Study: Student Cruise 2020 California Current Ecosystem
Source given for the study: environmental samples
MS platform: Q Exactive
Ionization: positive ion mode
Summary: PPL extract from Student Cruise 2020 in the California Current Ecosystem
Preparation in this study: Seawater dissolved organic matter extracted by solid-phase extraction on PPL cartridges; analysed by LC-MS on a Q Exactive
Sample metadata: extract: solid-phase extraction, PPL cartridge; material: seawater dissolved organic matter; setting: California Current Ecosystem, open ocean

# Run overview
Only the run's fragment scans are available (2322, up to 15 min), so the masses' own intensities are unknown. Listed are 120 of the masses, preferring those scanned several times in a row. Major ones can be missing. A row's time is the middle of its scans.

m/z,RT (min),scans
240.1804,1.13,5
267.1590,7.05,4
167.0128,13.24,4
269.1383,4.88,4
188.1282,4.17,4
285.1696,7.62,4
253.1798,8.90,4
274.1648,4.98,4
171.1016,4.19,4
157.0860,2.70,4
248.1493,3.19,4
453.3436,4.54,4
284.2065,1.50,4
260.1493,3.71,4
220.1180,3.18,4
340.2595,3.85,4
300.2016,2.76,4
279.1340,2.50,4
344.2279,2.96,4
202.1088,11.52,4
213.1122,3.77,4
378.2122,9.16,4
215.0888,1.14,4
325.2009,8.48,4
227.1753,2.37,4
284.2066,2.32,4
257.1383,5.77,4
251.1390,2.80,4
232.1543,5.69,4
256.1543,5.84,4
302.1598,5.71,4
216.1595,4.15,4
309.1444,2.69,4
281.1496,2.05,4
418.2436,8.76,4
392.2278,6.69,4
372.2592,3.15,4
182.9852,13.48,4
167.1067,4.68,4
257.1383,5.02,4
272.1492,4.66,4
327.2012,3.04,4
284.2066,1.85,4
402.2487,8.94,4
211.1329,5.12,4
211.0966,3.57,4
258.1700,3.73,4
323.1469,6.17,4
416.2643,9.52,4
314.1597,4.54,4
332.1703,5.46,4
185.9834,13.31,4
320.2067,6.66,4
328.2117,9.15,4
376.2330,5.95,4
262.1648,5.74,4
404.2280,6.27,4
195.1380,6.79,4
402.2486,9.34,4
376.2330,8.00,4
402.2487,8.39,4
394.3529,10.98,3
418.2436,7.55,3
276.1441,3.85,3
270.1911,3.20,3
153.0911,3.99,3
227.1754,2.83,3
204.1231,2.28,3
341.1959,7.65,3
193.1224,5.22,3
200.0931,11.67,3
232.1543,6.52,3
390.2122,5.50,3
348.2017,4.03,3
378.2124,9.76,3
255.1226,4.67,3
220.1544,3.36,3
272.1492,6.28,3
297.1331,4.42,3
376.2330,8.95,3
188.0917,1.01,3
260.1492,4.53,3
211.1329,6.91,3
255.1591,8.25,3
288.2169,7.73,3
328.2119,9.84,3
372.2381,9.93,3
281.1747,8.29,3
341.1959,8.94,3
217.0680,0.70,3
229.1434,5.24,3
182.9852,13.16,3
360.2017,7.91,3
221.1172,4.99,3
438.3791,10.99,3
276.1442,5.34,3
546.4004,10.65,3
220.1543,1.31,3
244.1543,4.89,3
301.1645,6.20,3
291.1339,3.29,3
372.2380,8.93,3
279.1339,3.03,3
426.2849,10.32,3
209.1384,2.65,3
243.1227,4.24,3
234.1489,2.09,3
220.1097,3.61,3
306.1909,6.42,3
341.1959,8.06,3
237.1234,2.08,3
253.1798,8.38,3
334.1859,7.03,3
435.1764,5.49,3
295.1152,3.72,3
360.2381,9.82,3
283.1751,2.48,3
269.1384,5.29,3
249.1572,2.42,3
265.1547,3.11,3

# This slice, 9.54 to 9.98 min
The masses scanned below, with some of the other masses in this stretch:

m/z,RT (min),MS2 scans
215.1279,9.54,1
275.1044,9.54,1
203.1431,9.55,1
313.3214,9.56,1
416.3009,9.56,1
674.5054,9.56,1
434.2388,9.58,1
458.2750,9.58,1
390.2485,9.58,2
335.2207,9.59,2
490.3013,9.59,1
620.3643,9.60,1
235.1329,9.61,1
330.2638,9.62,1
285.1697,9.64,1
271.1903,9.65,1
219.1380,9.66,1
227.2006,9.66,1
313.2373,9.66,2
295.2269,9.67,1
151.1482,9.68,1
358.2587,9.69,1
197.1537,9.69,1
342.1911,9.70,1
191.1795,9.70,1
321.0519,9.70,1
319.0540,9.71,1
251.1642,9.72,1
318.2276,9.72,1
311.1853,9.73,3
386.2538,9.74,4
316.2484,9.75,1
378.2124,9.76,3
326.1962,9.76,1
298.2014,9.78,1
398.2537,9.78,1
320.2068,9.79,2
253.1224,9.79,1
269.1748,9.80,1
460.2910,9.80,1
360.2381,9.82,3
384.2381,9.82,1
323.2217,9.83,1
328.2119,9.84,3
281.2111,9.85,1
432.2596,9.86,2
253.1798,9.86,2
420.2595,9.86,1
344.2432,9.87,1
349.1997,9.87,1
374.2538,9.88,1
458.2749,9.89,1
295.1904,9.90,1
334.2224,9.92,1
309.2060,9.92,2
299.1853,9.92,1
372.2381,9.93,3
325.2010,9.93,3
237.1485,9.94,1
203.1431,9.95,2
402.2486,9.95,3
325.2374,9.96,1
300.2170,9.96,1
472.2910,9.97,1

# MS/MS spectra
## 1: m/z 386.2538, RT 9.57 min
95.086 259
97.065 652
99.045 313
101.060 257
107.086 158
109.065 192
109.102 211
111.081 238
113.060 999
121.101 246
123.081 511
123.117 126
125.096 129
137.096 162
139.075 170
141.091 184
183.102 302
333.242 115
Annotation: C20H36NO6+; most likely C20H32O6 as [M+NH4]+. No structure assigned.

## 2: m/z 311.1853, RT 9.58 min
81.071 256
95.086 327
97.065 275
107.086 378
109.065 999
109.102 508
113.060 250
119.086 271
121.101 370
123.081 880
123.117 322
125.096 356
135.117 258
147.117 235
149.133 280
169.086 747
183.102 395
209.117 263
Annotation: Ion formula C17H27O5+; adduct and structure open.

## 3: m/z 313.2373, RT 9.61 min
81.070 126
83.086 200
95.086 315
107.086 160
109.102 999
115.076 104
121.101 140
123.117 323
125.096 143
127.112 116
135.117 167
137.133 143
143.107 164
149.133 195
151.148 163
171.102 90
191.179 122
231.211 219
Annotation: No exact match. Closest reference: Nephrosteranic acid, CCCCCCCCCCCC1OC(=O)C(C)C1C(=O)O ([M+H]+ 299.2217), shifted by +14.0157 (+CH2). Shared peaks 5, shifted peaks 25. Ion C18H33O4+, neutral C18H32O4. Treat the relationship as a lead only.

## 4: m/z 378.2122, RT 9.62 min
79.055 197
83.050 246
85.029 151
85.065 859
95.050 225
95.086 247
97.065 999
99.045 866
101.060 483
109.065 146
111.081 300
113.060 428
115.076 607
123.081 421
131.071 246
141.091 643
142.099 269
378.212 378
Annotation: Ion formula C17H32NO8+; adduct and structure open. A better scan would help confirm this.
Structure candidates for C17H28O8 [M+NH4]+, most likely first:
  C(OCC(COCC1CO1)(COCC1CO1)COCC1CO1)C1CO1: 0.20
  something else: 0.80

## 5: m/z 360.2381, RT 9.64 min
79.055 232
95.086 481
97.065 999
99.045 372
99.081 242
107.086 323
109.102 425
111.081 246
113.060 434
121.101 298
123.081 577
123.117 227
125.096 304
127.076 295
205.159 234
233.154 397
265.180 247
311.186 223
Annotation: C18H34NO6+; most likely C18H30O6 as [M+NH4]+. No structure assigned.

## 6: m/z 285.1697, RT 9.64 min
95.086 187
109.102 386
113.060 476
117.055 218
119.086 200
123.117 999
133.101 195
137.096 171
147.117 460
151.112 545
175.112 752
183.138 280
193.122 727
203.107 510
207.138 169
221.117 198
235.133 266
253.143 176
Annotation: Losses from the precursor: CH4O to 253.143, C6H10O5 to 123.117. C15H25O5+; most likely C15H24O5 as [M+H]+. No structure assigned.

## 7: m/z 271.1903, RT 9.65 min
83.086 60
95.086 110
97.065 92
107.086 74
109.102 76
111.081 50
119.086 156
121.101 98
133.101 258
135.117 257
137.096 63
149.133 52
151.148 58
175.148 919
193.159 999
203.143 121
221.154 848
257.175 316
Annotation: C15H27O4+; most likely C15H26O4 as [M+H]+. No structure assigned.

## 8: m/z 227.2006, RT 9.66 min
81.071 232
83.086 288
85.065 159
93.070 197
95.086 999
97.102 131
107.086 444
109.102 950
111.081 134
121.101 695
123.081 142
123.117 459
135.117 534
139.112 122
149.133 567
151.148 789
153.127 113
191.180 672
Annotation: Ion formula C14H27O2+; adduct and structure open.

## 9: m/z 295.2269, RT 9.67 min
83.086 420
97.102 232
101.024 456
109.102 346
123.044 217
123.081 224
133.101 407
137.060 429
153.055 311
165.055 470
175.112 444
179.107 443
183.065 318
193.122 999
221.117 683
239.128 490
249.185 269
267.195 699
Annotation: Ion formula C18H31O3+; adduct and structure open.

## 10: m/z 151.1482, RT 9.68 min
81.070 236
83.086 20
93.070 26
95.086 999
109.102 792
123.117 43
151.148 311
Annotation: Ion formula C11H19+; adduct and structure open.

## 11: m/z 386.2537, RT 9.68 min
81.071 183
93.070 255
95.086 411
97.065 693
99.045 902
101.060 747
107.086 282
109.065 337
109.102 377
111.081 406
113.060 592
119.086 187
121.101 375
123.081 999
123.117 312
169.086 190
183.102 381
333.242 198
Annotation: Best ion formula, uncertain: C20H36NO6+.

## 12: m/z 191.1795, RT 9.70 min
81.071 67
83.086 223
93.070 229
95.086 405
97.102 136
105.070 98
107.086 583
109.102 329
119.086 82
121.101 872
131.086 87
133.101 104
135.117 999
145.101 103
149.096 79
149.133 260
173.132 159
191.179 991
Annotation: Ion formula C14H23+; adduct and structure open.

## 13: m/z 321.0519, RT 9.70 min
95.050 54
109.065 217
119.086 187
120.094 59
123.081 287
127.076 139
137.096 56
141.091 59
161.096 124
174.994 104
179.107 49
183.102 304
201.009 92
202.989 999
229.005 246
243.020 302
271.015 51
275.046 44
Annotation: Losses from the precursor: C6H10O4 to 174.994. Fragments with one fitting formula: 119.086 C9H11+, 109.065 C7H9O+, 95.050 C6H7O+. Formula: undetermined. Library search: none.

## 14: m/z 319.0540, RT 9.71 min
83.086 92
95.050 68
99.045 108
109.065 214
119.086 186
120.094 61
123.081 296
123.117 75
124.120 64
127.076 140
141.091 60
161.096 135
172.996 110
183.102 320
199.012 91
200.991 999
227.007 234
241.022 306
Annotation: Losses from the precursor: C6H10O4 to 172.996. C13H20BrO4+; most likely C13H19BrO4 as [M+H]+. No structure assigned.

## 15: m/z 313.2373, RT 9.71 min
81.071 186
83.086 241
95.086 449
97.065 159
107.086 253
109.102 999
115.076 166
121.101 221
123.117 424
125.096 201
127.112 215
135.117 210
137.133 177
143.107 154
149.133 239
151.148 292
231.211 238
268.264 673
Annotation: Ion formula C18H33O4+; adduct and structure open.

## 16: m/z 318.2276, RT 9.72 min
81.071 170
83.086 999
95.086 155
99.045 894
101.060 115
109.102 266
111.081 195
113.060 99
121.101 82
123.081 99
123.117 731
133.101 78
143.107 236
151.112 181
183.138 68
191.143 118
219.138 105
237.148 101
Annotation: C16H32NO5+; most likely C16H28O5 as [M+NH4]+. No structure assigned.

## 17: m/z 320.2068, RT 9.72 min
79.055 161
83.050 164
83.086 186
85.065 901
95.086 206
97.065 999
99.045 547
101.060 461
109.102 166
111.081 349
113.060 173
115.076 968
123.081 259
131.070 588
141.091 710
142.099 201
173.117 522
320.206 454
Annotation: Best ion formula, uncertain: C15H30NO6+.

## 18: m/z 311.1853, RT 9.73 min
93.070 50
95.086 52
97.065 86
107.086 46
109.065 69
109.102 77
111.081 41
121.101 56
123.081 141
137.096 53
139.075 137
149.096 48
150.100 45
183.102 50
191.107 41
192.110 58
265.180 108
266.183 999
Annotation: Losses from the precursor: CH2O2 to 265.180. Ion formula C17H27O5+; adduct and structure open. A better scan would help confirm this. Some main peaks are unassigned, so the spectrum may be mixed.

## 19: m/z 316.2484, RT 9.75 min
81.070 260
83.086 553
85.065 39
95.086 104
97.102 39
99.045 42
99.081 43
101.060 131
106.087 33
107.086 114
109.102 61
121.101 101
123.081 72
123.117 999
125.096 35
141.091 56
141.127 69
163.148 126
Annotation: Ion formula C17H34NO4+; adduct and structure open.

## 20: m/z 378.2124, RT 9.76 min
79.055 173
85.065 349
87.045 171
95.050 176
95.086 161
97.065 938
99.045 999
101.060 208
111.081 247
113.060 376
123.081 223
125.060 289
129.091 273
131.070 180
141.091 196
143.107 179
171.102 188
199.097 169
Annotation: Ion formula C17H32NO8+; adduct and structure open.
Structure candidates for C17H28O8 [M+NH4]+, most likely first:
  C(OCC(COCC1CO1)(COCC1CO1)COCC1CO1)C1CO1: 0.13
  something else: 0.87

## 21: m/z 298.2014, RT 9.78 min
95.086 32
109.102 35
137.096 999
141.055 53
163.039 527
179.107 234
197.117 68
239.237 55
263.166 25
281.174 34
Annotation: C16H28NO4+; most likely C16H24O4 as [M+NH4]+. No structure assigned.

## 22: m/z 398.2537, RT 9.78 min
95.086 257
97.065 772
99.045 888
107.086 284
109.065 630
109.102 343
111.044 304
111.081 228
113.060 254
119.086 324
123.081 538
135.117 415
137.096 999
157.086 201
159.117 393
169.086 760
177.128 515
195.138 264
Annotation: Best ion formula, uncertain: C21H36NO6+.

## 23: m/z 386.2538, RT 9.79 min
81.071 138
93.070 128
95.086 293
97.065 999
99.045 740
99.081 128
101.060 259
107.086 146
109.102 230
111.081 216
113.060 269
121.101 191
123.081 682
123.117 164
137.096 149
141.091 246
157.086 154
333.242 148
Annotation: Best ion formula, uncertain: C20H36NO6+.

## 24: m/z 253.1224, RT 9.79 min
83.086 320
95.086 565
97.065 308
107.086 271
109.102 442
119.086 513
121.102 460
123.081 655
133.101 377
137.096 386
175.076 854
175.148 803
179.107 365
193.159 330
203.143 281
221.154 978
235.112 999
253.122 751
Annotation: Losses from the precursor: H2O to 235.112, C6H6 to 175.076. C17H17O2+; most likely C17H16O2 as [M+H]+. No structure assigned.

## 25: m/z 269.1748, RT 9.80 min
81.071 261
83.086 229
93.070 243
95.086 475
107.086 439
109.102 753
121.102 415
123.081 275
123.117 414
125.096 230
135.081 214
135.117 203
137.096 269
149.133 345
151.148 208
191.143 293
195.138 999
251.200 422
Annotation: C15H25O4+; most likely C15H24O4 as [M+H]+. No structure assigned.

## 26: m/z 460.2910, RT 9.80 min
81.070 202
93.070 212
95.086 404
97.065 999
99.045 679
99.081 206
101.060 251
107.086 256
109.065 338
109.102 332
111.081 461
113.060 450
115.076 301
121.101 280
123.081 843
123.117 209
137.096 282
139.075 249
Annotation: C23H42NO8+; most likely C23H38O8 as [M+NH4]+. No structure assigned.

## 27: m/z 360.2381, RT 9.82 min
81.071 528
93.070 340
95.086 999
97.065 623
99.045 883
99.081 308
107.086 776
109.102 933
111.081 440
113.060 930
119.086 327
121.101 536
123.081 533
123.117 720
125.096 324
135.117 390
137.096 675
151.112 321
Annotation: Ion formula C18H34NO6+; adduct and structure open.

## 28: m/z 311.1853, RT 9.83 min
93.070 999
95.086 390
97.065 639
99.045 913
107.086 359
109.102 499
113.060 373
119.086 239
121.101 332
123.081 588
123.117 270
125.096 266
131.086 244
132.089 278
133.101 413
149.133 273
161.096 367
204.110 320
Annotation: Losses from the precursor: C6H10O5 to 149.133. C17H27O5+; most likely C17H26O5 as [M+H]+. No structure assigned. A better scan would help confirm this.

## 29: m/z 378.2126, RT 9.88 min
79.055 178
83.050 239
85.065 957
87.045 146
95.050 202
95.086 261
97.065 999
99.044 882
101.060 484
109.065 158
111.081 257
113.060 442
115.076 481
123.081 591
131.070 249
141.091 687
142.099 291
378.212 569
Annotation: Ion formula C17H32NO8+; adduct and structure open. A better scan would help confirm this.
Structure candidates for C17H28O8 [M+NH4]+, most likely first:
  C(OCC(COCC1CO1)(COCC1CO1)COCC1CO1)C1CO1: 0.20
  something else: 0.80

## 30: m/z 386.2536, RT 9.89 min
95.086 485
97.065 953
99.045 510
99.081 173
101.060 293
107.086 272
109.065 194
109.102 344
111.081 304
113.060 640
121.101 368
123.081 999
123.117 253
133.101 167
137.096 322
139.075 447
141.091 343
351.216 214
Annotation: Best ion formula, uncertain: C20H36NO6+.

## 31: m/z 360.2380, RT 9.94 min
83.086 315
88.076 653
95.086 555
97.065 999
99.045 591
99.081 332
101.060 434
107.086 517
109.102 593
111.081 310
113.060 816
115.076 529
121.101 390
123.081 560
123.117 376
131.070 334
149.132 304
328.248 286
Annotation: Best ion formula, uncertain: C18H34NO6+.

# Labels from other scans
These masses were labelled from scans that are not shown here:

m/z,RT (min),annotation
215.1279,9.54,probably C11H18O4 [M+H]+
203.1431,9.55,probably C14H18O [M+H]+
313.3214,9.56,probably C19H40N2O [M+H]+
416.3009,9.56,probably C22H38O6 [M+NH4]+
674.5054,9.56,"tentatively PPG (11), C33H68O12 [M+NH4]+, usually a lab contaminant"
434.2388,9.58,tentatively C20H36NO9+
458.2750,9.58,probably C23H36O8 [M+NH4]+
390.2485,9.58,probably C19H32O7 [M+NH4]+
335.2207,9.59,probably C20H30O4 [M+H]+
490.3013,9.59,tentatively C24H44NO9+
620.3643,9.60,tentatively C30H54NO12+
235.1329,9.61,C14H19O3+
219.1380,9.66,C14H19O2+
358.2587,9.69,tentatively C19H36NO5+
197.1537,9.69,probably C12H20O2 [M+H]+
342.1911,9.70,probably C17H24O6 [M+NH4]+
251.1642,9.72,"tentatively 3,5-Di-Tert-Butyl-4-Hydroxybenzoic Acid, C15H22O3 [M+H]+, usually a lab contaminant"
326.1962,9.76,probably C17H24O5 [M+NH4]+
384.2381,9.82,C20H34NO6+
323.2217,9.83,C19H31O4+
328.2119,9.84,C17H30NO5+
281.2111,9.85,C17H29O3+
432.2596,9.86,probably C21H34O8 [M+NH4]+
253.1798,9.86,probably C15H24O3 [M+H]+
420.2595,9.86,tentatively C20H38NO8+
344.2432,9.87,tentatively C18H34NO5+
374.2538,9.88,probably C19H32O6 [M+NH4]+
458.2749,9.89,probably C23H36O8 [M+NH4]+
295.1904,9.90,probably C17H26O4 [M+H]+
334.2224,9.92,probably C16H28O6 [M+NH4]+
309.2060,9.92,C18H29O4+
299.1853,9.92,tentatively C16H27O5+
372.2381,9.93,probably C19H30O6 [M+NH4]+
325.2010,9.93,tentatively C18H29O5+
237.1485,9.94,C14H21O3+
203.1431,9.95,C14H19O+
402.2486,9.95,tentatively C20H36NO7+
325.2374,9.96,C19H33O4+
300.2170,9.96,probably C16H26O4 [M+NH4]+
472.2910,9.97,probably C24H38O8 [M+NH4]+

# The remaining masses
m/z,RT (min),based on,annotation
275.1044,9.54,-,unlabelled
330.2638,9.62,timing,probably [M+NH4]+ of the molecule that gives 313.2373 (C18H32O4)
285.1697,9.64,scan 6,probably C15H24O5 [M+H]+
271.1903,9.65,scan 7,probably C15H26O4 [M+H]+
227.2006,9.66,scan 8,C14H27O2+
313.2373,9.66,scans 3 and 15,probably C18H32O4 [M+H]+
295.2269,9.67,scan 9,C18H31O3+
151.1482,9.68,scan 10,C11H19+
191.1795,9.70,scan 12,C14H23+
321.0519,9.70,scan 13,unlabelled
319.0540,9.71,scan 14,probably C13H19BrO4 [M+H]+
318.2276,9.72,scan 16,probably C16H28O5 [M+NH4]+
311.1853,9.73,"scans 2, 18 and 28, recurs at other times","probably C17H26O5 [M+H]+ (perhaps background, or a peak's tail)"
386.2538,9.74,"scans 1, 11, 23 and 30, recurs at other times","probably C20H32O6 [M+NH4]+ (perhaps background, or a peak's tail)"
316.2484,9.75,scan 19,C17H34NO4+
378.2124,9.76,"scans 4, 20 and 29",probably C17H32NO8+
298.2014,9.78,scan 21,probably C16H24O4 [M+NH4]+
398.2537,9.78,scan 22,tentatively C21H36NO6+
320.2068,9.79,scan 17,tentatively C15H30NO6+
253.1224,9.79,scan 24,probably C17H16O2 [M+H]+
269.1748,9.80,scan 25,probably C15H24O4 [M+H]+
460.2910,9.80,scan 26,probably C23H38O8 [M+NH4]+
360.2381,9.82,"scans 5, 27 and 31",probably C18H30O6 [M+NH4]+
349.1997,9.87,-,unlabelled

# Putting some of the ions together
- At 9.66 min, 2 masses probably come from one molecule, C18H32O4: 313.2373 [M+H]+ and 330.2638 [M+NH4]+.